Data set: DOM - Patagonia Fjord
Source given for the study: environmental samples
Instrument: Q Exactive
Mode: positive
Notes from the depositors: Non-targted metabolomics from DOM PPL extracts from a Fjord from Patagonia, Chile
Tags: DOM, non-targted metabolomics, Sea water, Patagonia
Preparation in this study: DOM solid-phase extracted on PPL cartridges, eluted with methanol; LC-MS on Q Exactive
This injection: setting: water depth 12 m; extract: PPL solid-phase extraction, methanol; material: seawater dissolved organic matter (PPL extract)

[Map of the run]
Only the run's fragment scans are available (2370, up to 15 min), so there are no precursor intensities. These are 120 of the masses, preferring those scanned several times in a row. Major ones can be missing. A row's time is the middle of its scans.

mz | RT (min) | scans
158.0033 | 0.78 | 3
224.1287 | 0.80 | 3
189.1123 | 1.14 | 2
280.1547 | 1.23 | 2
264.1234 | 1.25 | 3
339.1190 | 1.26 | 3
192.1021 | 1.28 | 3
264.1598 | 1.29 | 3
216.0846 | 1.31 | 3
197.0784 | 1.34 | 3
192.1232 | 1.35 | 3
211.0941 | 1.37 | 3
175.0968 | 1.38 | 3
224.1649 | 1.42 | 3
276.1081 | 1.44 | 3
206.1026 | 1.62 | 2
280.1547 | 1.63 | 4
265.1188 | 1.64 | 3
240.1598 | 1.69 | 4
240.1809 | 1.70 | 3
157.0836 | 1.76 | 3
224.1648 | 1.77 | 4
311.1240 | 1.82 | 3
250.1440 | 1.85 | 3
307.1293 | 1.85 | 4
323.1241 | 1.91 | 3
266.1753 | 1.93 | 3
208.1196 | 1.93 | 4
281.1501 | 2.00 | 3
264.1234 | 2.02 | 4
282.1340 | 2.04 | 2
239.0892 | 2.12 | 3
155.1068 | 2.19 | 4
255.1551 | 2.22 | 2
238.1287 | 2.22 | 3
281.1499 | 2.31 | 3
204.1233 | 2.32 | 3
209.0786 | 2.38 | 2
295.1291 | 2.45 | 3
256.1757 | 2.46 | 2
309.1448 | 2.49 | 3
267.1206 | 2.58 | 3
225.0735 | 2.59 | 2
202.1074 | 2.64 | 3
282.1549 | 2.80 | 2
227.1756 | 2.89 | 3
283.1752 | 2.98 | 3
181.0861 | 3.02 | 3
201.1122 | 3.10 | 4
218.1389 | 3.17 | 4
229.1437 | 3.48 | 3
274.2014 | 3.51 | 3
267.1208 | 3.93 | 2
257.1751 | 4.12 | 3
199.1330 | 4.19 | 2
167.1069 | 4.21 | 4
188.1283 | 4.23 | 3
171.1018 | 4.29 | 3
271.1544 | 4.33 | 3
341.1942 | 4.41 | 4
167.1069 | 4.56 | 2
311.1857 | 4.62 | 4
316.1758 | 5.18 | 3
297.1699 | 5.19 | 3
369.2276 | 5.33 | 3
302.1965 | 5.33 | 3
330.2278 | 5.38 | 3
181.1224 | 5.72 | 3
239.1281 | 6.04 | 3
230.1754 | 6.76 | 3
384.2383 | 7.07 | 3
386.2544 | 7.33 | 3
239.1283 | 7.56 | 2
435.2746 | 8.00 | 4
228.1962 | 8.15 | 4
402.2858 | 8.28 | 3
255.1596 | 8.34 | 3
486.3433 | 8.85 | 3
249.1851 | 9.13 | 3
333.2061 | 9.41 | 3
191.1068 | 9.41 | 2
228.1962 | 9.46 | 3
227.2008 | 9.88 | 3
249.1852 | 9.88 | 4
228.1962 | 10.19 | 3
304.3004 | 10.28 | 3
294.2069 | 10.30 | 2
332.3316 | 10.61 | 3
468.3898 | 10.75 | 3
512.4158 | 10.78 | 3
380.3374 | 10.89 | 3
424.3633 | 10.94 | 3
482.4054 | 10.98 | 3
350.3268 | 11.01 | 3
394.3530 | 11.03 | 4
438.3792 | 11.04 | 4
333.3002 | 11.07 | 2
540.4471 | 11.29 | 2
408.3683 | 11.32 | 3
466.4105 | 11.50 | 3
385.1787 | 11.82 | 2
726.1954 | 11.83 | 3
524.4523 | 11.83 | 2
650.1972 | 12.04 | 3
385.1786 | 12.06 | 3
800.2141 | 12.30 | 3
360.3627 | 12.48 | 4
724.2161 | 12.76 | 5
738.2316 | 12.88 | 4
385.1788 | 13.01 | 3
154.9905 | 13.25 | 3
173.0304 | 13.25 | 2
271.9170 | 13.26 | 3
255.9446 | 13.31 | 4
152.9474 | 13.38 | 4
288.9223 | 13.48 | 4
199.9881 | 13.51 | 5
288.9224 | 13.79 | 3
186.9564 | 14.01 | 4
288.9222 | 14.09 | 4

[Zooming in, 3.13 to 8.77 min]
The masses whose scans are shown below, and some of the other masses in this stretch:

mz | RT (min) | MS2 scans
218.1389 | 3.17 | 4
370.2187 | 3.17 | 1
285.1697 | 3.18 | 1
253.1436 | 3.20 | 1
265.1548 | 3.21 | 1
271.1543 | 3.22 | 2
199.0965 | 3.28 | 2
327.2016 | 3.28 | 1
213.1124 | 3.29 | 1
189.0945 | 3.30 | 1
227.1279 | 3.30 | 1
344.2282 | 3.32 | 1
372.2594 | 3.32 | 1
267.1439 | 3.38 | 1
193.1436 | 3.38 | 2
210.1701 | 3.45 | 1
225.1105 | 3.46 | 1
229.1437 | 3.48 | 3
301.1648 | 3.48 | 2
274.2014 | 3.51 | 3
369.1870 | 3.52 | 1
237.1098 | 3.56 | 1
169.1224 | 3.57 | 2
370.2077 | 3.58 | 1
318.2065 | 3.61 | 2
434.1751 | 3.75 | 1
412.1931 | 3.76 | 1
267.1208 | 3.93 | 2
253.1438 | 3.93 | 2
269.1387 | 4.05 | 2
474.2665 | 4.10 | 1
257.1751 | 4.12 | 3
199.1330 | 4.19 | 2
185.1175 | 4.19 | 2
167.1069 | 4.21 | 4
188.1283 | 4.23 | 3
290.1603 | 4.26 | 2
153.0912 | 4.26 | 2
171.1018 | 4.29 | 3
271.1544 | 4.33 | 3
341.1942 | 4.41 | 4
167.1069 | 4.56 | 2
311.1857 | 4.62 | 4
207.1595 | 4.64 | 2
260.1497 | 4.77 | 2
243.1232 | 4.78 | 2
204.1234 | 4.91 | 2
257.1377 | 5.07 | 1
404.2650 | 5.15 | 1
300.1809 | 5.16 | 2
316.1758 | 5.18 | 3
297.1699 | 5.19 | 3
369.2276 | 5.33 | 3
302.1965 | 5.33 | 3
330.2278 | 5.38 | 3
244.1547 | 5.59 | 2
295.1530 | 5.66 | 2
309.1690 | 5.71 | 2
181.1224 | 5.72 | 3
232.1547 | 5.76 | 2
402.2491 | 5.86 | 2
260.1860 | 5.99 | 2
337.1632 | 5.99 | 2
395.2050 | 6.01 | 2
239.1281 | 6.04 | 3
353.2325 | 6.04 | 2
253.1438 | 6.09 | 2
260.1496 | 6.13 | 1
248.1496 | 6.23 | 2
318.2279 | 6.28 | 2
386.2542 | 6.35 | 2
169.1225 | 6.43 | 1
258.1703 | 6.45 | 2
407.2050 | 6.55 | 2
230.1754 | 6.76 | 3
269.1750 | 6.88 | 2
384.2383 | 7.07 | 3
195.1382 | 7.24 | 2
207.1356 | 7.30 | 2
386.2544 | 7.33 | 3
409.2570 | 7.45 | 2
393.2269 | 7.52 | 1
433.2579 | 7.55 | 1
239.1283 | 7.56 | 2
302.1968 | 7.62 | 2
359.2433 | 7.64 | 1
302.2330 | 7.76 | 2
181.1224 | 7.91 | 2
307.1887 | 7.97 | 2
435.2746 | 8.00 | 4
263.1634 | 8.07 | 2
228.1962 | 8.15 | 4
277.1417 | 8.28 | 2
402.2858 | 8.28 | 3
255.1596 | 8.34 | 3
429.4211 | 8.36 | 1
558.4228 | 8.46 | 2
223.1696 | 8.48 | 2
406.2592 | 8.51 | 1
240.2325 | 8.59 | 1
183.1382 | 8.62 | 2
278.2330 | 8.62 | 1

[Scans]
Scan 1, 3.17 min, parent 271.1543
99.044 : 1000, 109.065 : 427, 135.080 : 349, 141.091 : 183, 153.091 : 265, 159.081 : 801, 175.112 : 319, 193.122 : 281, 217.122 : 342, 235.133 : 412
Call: Ion formula C14H23O5+; adduct and structure open.
Fragment ions:
m/z 235.133 C14H19O3+ (loss of 2 H2O)
m/z 217.122 C14H17O2+ (loss of 3 H2O)
m/z 193.122 C12H17O2+ (loss of C2H6O3)
m/z 175.112 C12H15O+
m/z 159.081 C11H11O+
m/z 153.091 C9H13O2+ (loss of C5H10O3)
m/z 141.091 C8H13O2+ (loss of C6H10O3)
m/z 109.065 C7H9O+ (loss of C7H14O4)
m/z 99.044 C5H7O2+ (loss of C9H16O3)

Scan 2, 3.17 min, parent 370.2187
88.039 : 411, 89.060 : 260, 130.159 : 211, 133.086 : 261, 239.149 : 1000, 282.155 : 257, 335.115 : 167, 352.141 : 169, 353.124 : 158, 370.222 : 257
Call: Fragments with one fitting formula: 130.159 C8H20N+, 89.060 C4H9O2+, 88.039 C3H6NO2+. Commonly read as 89.060 (polyethylene glycol unit), though other structures fit.

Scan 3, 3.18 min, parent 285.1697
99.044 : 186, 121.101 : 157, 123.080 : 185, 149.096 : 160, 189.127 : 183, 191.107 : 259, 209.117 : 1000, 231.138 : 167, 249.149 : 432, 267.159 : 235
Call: C15H25O5+; most likely C15H24O5 as [M+H]+. No structure assigned.
Candidates for C15H24O5 [M+H]+, with the chance of each:
Dihydroartemisinin, CC1CCC2C(C)C(O)OC3OC4(C)CCC1C32OO4 (0.37)
none of these (0.63)
Fragment ions:
m/z 267.159 C15H23O4+ (loss of H2O)
m/z 249.149 C15H21O3+ (loss of 2 H2O)
m/z 231.138 C15H19O2+ (loss of 3 H2O)
m/z 209.117 C12H17O3+ (loss of C3H8O2)
m/z 191.107 C12H15O2+
m/z 189.127 C13H17O+
m/z 149.096 C10H13O+ (loss of C5H12O4)
m/z 99.044 C5H7O2+ (loss of C10H18O3)

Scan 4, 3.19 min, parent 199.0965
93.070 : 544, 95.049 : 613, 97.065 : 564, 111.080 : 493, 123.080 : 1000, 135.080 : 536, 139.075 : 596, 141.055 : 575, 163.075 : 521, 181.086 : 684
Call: C10H15O4+; most likely C10H14O4 as [M+H]+. No structure assigned.
Fragment ions:
m/z 181.086 C10H13O3+ (loss of H2O)
m/z 163.075 C10H11O2+ (loss of 2 H2O)
m/z 141.055 C7H9O3+ (loss of C3H6O)
m/z 139.075 C8H11O2+ (loss of C2H4O2)
m/z 111.080 C7H11O+ (loss of C3H4O3)
m/z 97.065 C6H9O+ (loss of C4H6O3)
m/z 95.049 C6H7O+ (loss of C4H8O3)
m/z 93.070 C7H9+ (loss of C3H6O4)

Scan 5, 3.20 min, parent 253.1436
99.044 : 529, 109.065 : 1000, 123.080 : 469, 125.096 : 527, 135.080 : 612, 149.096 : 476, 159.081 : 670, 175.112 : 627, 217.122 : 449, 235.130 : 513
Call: Ion formula C14H21O4+; adduct and structure open.
Fragment ions:
m/z 217.122 C14H17O2+ (loss of 2 H2O)
m/z 175.112 C12H15O+ (loss of C2H6O3)
m/z 159.081 C11H11O+
m/z 149.096 C10H13O+ (loss of C4H8O3)
m/z 125.096 C8H13O+ (loss of C6H8O3)
m/z 109.065 C7H9O+ (loss of C7H12O3)
m/z 99.044 C5H7O2+ (loss of C9H14O2)

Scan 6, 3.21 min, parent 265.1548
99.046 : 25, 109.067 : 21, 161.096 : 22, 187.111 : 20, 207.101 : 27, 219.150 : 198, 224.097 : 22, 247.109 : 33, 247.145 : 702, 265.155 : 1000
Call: Ion formula C14H21N2O3+; adduct and structure open.
Fragment ions:
m/z 265.155 C14H21N2O3+ (precursor)
m/z 247.145 C14H19N2O2+ (loss of H2O)

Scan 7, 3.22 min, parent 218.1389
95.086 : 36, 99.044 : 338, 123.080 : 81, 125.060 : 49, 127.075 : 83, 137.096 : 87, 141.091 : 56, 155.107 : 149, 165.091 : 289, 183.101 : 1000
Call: C10H20NO4+; most likely C10H16O4 as [M+NH4]+. No structure assigned.
Candidates for C10H16O4 [M+NH4]+, with the chance of each:
6,9-dioxo-decanoic acid, CC(=O)CCC(=O)CCCCC(=O)O (0.22)
none of these (0.78)
Fragment ions:
m/z 183.101 C10H15O3+ (loss of H2O + NH3)
m/z 165.091 C10H13O2+ (loss of 2 H2O + NH3)
m/z 155.107 C9H15O2+ (loss of CH5NO2)
m/z 141.091 C8H13O2+ (loss of C2H7NO2)
m/z 137.096 C9H13O+
m/z 127.075 C7H11O2+ (loss of C3H9NO2)
m/z 125.060 C7H9O2+
m/z 99.044 C5H7O2+ (loss of C5H13NO2)

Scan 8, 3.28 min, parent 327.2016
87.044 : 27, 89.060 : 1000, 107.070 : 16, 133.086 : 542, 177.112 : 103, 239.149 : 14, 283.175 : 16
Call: Ion formula C14H31O8+; adduct and structure open. Class: Organooxygen compounds.
Fragment ions:
m/z 177.112 C8H17O4+ (loss of C6H14O4)
m/z 89.060 C4H9O2+

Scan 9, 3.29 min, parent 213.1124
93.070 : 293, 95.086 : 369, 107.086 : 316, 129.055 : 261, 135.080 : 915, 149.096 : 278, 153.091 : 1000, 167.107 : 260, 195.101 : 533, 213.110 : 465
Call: Ion formula C11H17O4+; adduct and structure open. Another ion of the same compound would help confirm this.
Fragment ions:
m/z 213.110 C11H17O4+ (precursor)
m/z 195.101 C11H15O3+ (loss of H2O)
m/z 167.107 C10H15O2+ (loss of CH2O2)
m/z 153.091 C9H13O2+ (loss of C2H4O2)
m/z 149.096 C10H13O+ (loss of CH2O2 + H2O)
m/z 129.055 C6H9O3+ (loss of C5H8O)
m/z 107.086 C8H11+ (loss of C3H6O4)
m/z 95.086 C7H11+ (loss of C4H6O4)
m/z 93.070 C7H9+ (loss of C4H8O4)

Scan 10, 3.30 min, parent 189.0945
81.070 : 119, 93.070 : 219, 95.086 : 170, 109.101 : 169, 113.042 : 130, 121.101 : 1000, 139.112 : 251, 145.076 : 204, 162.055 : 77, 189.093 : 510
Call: Ion formula C9H17O2S+; adduct and structure open.
Fragment ions:
m/z 189.093 C9H17O2S+ (precursor)
m/z 139.112 C9H15O+ (loss of H2OS)
m/z 113.042 C6H9S+ (loss of C3H8O2)
m/z 109.101 C8H13+ (loss of CH4O2S)
m/z 95.086 C7H11+ (loss of C2H6O2S)
m/z 93.070 C7H9+
m/z 81.070 C6H9+ (loss of C3H8O2S)

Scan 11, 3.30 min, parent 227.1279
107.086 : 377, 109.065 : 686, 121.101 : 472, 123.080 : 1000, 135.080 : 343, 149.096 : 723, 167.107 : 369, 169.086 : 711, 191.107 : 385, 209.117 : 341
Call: C12H19O4+; most likely C12H18O4 as [M+H]+. No structure assigned.
Fragment ions:
m/z 209.117 C12H17O3+ (loss of H2O)
m/z 191.107 C12H15O2+ (loss of 2 H2O)
m/z 169.086 C9H13O3+ (loss of C3H6O)
m/z 167.107 C10H15O2+ (loss of C2H4O2)
m/z 149.096 C10H13O+ (loss of C2H6O3)
m/z 109.065 C7H9O+ (loss of C5H10O3)
m/z 107.086 C8H11+ (loss of C4H8O4)

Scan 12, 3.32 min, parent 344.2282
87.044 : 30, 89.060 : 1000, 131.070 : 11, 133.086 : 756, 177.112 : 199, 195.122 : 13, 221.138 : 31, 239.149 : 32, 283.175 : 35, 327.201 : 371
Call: C14H30O8, seen as [M+NH4]+; assigned to heptaethylene glycol, OCCOCCOCCOCCOCCOCCOCCO. Class: Organooxygen compounds.
Candidates for C14H30O8 [M+NH4]+, with the chance of each:
heptaethylene glycol, OCCOCCOCCOCCOCCOCCOCCO (0.96)
none of these (0.04)
Fragment ions:
m/z 327.201 C14H31O8+ (loss of NH3)
m/z 177.112 C8H17O4+ (*CCOCCOCCOCCO)
m/z 89.060 C4H9O2+ (*CCOCCO)

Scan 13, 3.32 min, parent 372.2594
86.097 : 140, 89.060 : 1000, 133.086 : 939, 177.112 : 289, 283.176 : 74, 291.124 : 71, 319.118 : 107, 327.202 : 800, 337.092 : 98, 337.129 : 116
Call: C16H38NO8+; most likely C16H34O8 as [M+NH4]+. No structure assigned.
Candidates for C16H34O8 [M+NH4]+, with the chance of each:
CCOCCOCCOCCOCCOCCOCCOCCO (0.20)
none of these (0.80)
Fragment ions:
m/z 327.202 C14H31O8+ (loss of C2H7N)
m/z 283.176 C12H27O7+ (loss of C4H11NO)
m/z 177.112 C8H17O4+
m/z 89.060 C4H9O2+

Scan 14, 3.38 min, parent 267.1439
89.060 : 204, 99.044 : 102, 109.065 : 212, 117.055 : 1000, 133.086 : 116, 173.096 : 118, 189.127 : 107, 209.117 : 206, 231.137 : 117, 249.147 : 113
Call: C11H23O7+; most likely C11H22O7 as [M+H]+. No structure assigned.
Fragment ions:
m/z 117.055 C5H9O3+ (loss of C6H14O4)
m/z 109.065 C7H9O+
m/z 99.044 C5H7O2+
m/z 89.060 C4H9O2+ (loss of C7H14O5)

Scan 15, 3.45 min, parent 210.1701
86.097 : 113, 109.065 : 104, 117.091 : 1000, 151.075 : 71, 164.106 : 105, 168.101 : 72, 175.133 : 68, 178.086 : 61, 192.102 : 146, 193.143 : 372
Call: C9H24NO4+; most likely C9H20O4 as [M+NH4]+. No structure assigned.
Candidates for C9H20O4 [M+NH4]+, with the chance of each:
1-[2-(2-hydroxypropoxy)propoxy]propan-2-ol, CC(O)COCC(C)OCC(C)O (0.12)
3-[3-(3-hydroxypropoxy)propoxy]propan-1-ol, OCCCOCCCOCCCO (0.08)
none of these (0.80)
Fragment ions:
m/z 193.143 C9H21O4+ (loss of NH3)
m/z 175.133 C9H19O3+ (loss of H2O + NH3)
m/z 117.091 C6H13O2+
m/z 109.065 C7H9O+

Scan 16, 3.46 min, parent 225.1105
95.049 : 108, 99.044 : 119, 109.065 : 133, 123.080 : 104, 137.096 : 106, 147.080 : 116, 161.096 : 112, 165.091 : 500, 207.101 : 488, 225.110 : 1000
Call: Best ion formula, uncertain: C10H18NaO4+. A better scan would help confirm this.
Fragment ions:
m/z 225.110 C10H18NaO4+ (precursor)
m/z 165.091 C10H13O2+
m/z 147.080 C10H11O+
m/z 137.096 C9H13O+
m/z 109.065 C7H9O+
m/z 99.044 C5H7O2+ (loss of C5H11NaO2)
m/z 95.049 C6H7O+

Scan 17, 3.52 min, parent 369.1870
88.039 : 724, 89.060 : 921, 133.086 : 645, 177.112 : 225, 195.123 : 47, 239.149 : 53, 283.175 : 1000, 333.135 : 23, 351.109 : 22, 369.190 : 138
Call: The ion is best explained as C14H29N2O9+.
Fragment ions:
m/z 369.190 C14H29N2O9+ (precursor)
m/z 283.175 C12H27O7+ (loss of C2H2N2O2)
m/z 239.149 C10H23O6+ (loss of C4H6N2O3)
m/z 195.123 C8H19O5+ (loss of C6H10N2O4)
m/z 177.112 C8H17O4+ (loss of C6H12N2O5)
m/z 89.060 C4H9O2+
m/z 88.039 C3H6NO2+

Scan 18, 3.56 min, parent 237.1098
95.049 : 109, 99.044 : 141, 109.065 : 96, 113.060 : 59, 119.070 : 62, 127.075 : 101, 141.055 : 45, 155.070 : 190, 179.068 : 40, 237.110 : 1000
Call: Ion formula C11H18NaO4+; adduct and structure open. Another ion of the same compound would help confirm this.
Fragment ions:
m/z 237.110 C11H18NaO4+ (precursor)
m/z 179.068 C8H12NaO3+ (loss of C3H6O)
m/z 155.070 C8H11O3+ (loss of C3H7NaO)
m/z 141.055 C7H9O3+ (loss of C4H9NaO)
m/z 127.075 C7H11O2+ (loss of C4H7NaO2)
m/z 119.070 C5H11O3+ (loss of C6H7NaO)
m/z 113.060 C6H9O2+ (loss of C5H9NaO2)
m/z 109.065 C7H9O+ (loss of C4H9NaO3)
m/z 99.044 C5H7O2+ (loss of C6H11NaO2)
m/z 95.049 C6H7O+ (loss of C5H11NaO3)

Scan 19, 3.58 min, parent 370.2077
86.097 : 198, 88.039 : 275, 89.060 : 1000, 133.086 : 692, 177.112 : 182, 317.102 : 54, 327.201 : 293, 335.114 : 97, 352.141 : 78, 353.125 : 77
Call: C15H32NO9+; most likely C15H31NO9 as [M+H]+. No structure assigned.
Candidates for C15H31NO9 [M+H]+, with the chance of each:
NC(=O)OCCOCCOCCOCCOCCOCCOCCO (in silico) (0.17)
O=C(O)NCCOCCOCCOCCOCCOCCOCCO (0.03)
none of these (0.80)
Fragment ions:
m/z 327.201 C14H31O8+ (loss of HNCO)
m/z 177.112 C8H17O4+ (loss of C7H15NO5)
m/z 89.060 C4H9O2+
m/z 88.039 C3H6NO2+
m/z 86.097 C5H12N+

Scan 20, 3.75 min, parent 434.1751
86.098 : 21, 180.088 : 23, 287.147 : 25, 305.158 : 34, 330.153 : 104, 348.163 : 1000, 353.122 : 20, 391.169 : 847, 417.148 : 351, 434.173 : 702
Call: Mass differences fit NH3 to 417.148, HNCO to 391.169.

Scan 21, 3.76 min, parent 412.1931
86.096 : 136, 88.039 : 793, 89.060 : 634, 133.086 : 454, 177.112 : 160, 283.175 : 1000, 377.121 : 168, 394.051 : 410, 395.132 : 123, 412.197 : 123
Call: Fragments with one fitting formula: 89.060 C4H9O2+, 88.039 C3H6NO2+, 86.096 C5H12N+. Commonly read as 89.060 (polyethylene glycol unit), though other structures fit. Formula candidates: C15H30N3O10+, score 0.37.

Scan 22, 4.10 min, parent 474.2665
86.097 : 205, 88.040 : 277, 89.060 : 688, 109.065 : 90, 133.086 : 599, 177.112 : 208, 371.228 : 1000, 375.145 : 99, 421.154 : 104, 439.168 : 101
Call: Fragments with one fitting formula: 109.065 C7H9O+, 89.060 C4H9O2+, 88.040 C3H6NO2+, 86.097 C5H12N+. Commonly read as 89.060 (polyethylene glycol unit), 86.097 (leucine or isoleucine immonium), though other structures fit.

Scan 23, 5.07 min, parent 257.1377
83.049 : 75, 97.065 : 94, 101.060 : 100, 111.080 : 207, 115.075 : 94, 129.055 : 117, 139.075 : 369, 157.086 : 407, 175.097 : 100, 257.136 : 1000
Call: Mass differences fit C6H10O4 to 111.080. Fragments with one fitting formula: 157.086 C8H13O3+, 139.075 C8H11O2+, 129.055 C6H9O3+, 115.075 C6H11O2+, 111.080 C7H11O+, 101.060 C5H9O2+, 97.065 C6H9O+, 83.049 C5H7O+.

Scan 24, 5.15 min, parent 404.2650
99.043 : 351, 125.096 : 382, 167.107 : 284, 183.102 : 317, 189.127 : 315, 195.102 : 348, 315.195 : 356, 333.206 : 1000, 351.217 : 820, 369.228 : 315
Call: Best ion formula, uncertain: C20H38NO7+.
Fragment ions:
m/z 369.228 C20H33O6+ (loss of H2O + NH3)
m/z 351.217 C20H31O5+ (loss of 2 H2O + NH3)
m/z 333.206 C20H29O4+
m/z 315.195 C20H27O3+
m/z 195.102 C11H15O3+
m/z 189.127 C13H17O+
m/z 183.102 C10H15O3+
m/z 167.107 C10H15O2+
m/z 125.096 C8H13O+

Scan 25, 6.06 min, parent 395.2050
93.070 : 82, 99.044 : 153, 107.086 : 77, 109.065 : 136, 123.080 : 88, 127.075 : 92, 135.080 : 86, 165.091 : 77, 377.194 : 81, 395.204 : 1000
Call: Mass differences fit H2O to 377.194. Fragments with one fitting formula: 165.091 C10H13O2+, 127.075 C7H11O2+, 109.065 C7H9O+, 107.086 C8H11+, 99.044 C5H7O2+, 93.070 C7H9+. Formula candidates: C19H32NaO7+, score 0.31.

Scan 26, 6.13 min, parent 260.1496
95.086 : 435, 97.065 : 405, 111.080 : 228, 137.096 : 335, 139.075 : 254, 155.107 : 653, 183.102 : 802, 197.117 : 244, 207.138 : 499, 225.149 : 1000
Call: C12H22NO5+; most likely C12H18O5 as [M+NH4]+. No structure assigned.
Fragment ions:
m/z 197.117 C11H17O3+ (loss of CH5NO2)
m/z 183.102 C10H15O3+ (loss of C2H7NO2)
m/z 155.107 C9H15O2+ (loss of C3H7NO3)
m/z 139.075 C8H11O2+ (loss of C4H11NO3)
m/z 137.096 C9H13O+ (loss of C3H9NO4)
m/z 111.080 C7H11O+ (loss of C5H11NO4)
m/z 97.065 C6H9O+ (loss of C6H13NO4)
m/z 95.086 C7H11+ (loss of C5H11NO5)

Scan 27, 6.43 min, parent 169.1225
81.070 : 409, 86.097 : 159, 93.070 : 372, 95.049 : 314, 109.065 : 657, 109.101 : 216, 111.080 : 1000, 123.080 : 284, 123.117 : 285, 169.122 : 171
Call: Mass differences fit CH2O2 to 123.117, C2H4O2 to 109.101. Fragments with one fitting formula: 123.117 C9H15+, 111.080 C7H11O+, 109.101 C8H13+, 109.065 C7H9O+, 95.049 C6H7O+, 93.070 C7H9+, 81.070 C6H9+.

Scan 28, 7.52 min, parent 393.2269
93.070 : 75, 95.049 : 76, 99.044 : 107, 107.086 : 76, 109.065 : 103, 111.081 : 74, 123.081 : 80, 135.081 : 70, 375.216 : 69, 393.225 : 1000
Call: C20H34NaO6+; most likely C20H34O6 as [M+Na]+. No structure assigned.
Fragment ions:
m/z 393.225 C20H34NaO6+ (precursor)
m/z 111.081 C7H11O+
m/z 109.065 C7H9O+
m/z 107.086 C8H11+
m/z 99.044 C5H7O2+
m/z 95.049 C6H7O+
m/z 93.070 C7H9+

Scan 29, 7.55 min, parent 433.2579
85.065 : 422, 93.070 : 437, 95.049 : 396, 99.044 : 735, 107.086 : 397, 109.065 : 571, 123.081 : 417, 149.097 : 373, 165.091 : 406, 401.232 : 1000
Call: Mass differences fit CH4O to 401.232. Fragments with one fitting formula: 165.091 C10H13O2+, 149.097 C10H13O+, 109.065 C7H9O+, 107.086 C8H11+, 99.044 C5H7O2+, 95.049 C6H7O+, 93.070 C7H9+, 85.065 C5H9O+. Formula candidates: C25H37O6+, score 0.42.

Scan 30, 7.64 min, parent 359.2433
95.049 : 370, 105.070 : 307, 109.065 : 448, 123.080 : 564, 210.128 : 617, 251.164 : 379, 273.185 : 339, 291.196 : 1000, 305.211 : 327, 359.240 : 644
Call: Mass differences fit 3 H2O to 305.211. Fragments with one fitting formula: 109.065 C7H9O+, 105.070 C8H9+, 95.049 C6H7O+.

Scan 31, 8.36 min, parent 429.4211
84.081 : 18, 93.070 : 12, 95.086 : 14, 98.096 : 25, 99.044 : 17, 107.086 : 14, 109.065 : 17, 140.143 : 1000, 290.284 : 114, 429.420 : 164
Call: Ion formula C29H53N2+; adduct and structure open.
Fragment ions:
m/z 429.420 C29H53N2+ (precursor)
m/z 290.284 C20H36N+ (loss of C9H17N)
m/z 140.143 C9H18N+

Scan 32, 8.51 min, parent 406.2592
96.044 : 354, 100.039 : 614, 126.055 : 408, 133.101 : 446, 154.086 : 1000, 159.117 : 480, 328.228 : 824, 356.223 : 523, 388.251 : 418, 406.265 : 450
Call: Ion formula C23H36NO5+; adduct and structure open.
Fragment ions:
m/z 356.223 C22H30NO3+
m/z 328.228 C21H30NO2+ (loss of C2H6O3)
m/z 159.117 C12H15+
m/z 154.086 C8H12NO2+
m/z 126.055 C6H8NO2+
m/z 100.039 C4H6NO2+
m/z 96.044 C5H6NO+

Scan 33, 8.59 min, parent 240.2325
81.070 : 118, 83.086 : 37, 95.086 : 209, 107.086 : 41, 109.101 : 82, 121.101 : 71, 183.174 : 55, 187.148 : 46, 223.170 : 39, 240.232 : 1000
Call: Ion formula C15H30NO+; adduct and structure open.
Fragment ions:
m/z 240.232 C15H30NO+ (precursor)
m/z 183.174 C12H23O+ (loss of C3H7N)
m/z 109.101 C8H13+ (loss of C7H17NO)
m/z 107.086 C8H11+
m/z 95.086 C7H11+ (loss of C8H19NO)
m/z 83.086 C6H11+ (loss of C9H19NO)
m/z 81.070 C6H9+ (loss of C9H21NO)

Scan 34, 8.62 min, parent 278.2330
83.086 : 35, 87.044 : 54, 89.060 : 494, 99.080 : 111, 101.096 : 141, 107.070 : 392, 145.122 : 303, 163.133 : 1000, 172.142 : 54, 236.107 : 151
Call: C14H32NO4+; most likely C14H28O4 as [M+NH4]+. No structure assigned.
Fragment ions:
m/z 163.133 C8H19O3+ (loss of C6H13NO)
m/z 145.122 C8H17O2+ (loss of C6H15NO2)
m/z 107.070 C4H11O3+ (loss of C10H21NO)
m/z 101.096 C6H13O+ (loss of C8H19NO3)
m/z 99.080 C6H11O+
m/z 87.044 C4H7O2+

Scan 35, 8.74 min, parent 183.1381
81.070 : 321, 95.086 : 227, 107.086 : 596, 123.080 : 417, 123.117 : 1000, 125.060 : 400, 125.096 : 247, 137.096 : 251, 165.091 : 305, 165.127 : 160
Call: C11H19O2+; most likely C11H18O2 as [M+H]+. No structure assigned.
Fragment ions:
m/z 165.127 C11H17O+ (loss of H2O)
m/z 137.096 C9H13O+ (loss of C2H6O)
m/z 125.096 C8H13O+ (loss of C3H6O)
m/z 125.060 C7H9O2+ (loss of C4H10)
m/z 123.117 C9H15+ (loss of C2H4O2)
m/z 107.086 C8H11+ (loss of C3H8O2)
m/z 95.086 C7H11+ (loss of C4H8O2)
m/z 81.070 C6H9+ (loss of C5H10O2)

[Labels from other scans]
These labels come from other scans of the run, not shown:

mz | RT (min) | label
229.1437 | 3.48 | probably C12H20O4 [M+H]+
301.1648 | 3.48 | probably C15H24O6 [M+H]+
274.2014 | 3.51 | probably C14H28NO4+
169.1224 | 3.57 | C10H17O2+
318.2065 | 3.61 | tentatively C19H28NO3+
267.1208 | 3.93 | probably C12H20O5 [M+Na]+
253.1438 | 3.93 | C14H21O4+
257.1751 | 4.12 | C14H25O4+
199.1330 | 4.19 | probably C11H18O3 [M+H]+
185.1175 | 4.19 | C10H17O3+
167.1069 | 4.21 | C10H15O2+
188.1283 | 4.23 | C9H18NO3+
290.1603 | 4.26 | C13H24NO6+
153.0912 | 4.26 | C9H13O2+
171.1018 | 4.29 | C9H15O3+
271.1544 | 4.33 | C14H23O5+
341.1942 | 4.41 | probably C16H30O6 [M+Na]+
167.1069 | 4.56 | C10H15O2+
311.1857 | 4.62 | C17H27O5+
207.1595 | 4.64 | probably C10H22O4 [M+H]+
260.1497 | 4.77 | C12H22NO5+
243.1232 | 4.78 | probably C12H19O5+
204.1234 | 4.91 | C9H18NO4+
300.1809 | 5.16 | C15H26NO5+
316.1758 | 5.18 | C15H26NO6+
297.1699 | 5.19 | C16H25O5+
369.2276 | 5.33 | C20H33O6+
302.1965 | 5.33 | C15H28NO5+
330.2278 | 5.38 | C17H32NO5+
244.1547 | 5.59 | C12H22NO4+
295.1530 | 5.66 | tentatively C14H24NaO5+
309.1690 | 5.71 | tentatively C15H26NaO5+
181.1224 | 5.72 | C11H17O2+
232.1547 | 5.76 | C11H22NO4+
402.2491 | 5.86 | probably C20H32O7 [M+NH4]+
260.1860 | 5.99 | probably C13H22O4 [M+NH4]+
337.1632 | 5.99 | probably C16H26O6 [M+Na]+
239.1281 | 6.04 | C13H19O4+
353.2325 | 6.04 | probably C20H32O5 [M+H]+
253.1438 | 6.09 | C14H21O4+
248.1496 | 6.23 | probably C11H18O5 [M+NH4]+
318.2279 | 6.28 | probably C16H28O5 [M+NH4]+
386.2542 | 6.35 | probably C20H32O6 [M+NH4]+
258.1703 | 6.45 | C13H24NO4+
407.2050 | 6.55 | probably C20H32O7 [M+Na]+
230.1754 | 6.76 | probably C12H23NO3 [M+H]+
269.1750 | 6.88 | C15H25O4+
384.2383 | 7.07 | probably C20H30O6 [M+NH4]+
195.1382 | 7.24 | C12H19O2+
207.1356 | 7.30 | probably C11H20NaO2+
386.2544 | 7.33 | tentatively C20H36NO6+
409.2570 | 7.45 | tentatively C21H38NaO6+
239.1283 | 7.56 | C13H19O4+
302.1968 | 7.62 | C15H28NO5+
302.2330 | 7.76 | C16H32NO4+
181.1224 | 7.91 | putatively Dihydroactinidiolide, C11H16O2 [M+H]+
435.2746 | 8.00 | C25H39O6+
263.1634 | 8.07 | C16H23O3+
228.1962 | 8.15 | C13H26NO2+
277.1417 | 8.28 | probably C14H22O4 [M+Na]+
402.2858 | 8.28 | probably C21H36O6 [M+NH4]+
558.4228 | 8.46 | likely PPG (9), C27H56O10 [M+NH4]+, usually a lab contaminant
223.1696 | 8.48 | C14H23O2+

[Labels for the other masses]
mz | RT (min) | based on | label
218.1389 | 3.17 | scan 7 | probably C10H16O4 [M+NH4]+
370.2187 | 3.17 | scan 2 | unlabelled
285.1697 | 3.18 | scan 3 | probably C15H24O5 [M+H]+
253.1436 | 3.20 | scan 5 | C14H21O4+
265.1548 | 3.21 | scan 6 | C14H21N2O3+
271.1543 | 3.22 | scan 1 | C14H23O5+
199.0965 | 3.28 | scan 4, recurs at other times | probably C10H14O4 [M+H]+ (perhaps background, or a peak's tail)
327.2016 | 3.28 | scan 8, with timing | probably [M+H]+ of the molecule that gives 344.2282 (heptaethylene glycol), usually a lab contaminant
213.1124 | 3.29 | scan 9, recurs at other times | probably C11H17O4+ (perhaps background, or a peak's tail)
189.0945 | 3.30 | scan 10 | C9H17O2S+
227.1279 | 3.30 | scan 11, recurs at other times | probably C12H18O4 [M+H]+ (perhaps background, or a peak's tail)
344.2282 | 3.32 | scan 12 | heptaethylene glycol, C14H30O8 [M+NH4]+, usually a lab contaminant
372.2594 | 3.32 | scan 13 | probably C16H34O8 [M+NH4]+
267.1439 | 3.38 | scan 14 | probably C11H22O7 [M+H]+
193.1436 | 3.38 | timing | probably [M+H]+ of the molecule that gives 210.1701 (C9H20O4)
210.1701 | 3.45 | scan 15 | probably C9H20O4 [M+NH4]+
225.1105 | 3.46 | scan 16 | tentatively C10H18NaO4+
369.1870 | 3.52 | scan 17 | C14H29N2O9+
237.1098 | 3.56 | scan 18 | probably C11H18NaO4+
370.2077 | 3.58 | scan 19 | probably C15H31NO9 [M+H]+, in a PEG-type series, so probably a contaminant
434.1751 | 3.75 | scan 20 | unlabelled
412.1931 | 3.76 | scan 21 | unlabelled
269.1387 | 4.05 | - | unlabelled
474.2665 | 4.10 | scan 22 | unlabelled
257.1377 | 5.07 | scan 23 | unlabelled
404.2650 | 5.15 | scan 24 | tentatively C20H38NO7+
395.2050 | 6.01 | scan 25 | unlabelled
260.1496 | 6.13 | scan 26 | probably C12H18O5 [M+NH4]+
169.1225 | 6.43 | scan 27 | unlabelled
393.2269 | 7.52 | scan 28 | probably C20H34O6 [M+Na]+
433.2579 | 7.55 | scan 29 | unlabelled
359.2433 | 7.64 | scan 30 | unlabelled
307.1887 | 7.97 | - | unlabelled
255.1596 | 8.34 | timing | probably [M+H]+ of the molecule that gives 277.1417 (C14H22O4)
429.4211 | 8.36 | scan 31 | C29H53N2+
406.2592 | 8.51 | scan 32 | C23H36NO5+
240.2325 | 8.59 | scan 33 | C15H30NO+
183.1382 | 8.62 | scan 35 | probably C11H18O2 [M+H]+
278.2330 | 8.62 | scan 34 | probably C14H28O4 [M+NH4]+

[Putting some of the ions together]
- At 3.32 min, 2 masses probably come from one molecule, heptaethylene glycol (C14H30O8), usually a lab contaminant: 344.2282 [M+NH4]+ and 327.2016 [M+H]+.
- At 3.45 min, 2 masses probably come from one molecule, C9H20O4: 210.1701 [M+NH4]+ and 193.1436 [M+H]+.
- At 8.28 min, 2 masses probably come from one molecule, C14H22O4: 277.1417 [M+Na]+ and 255.1596 [M+H]+.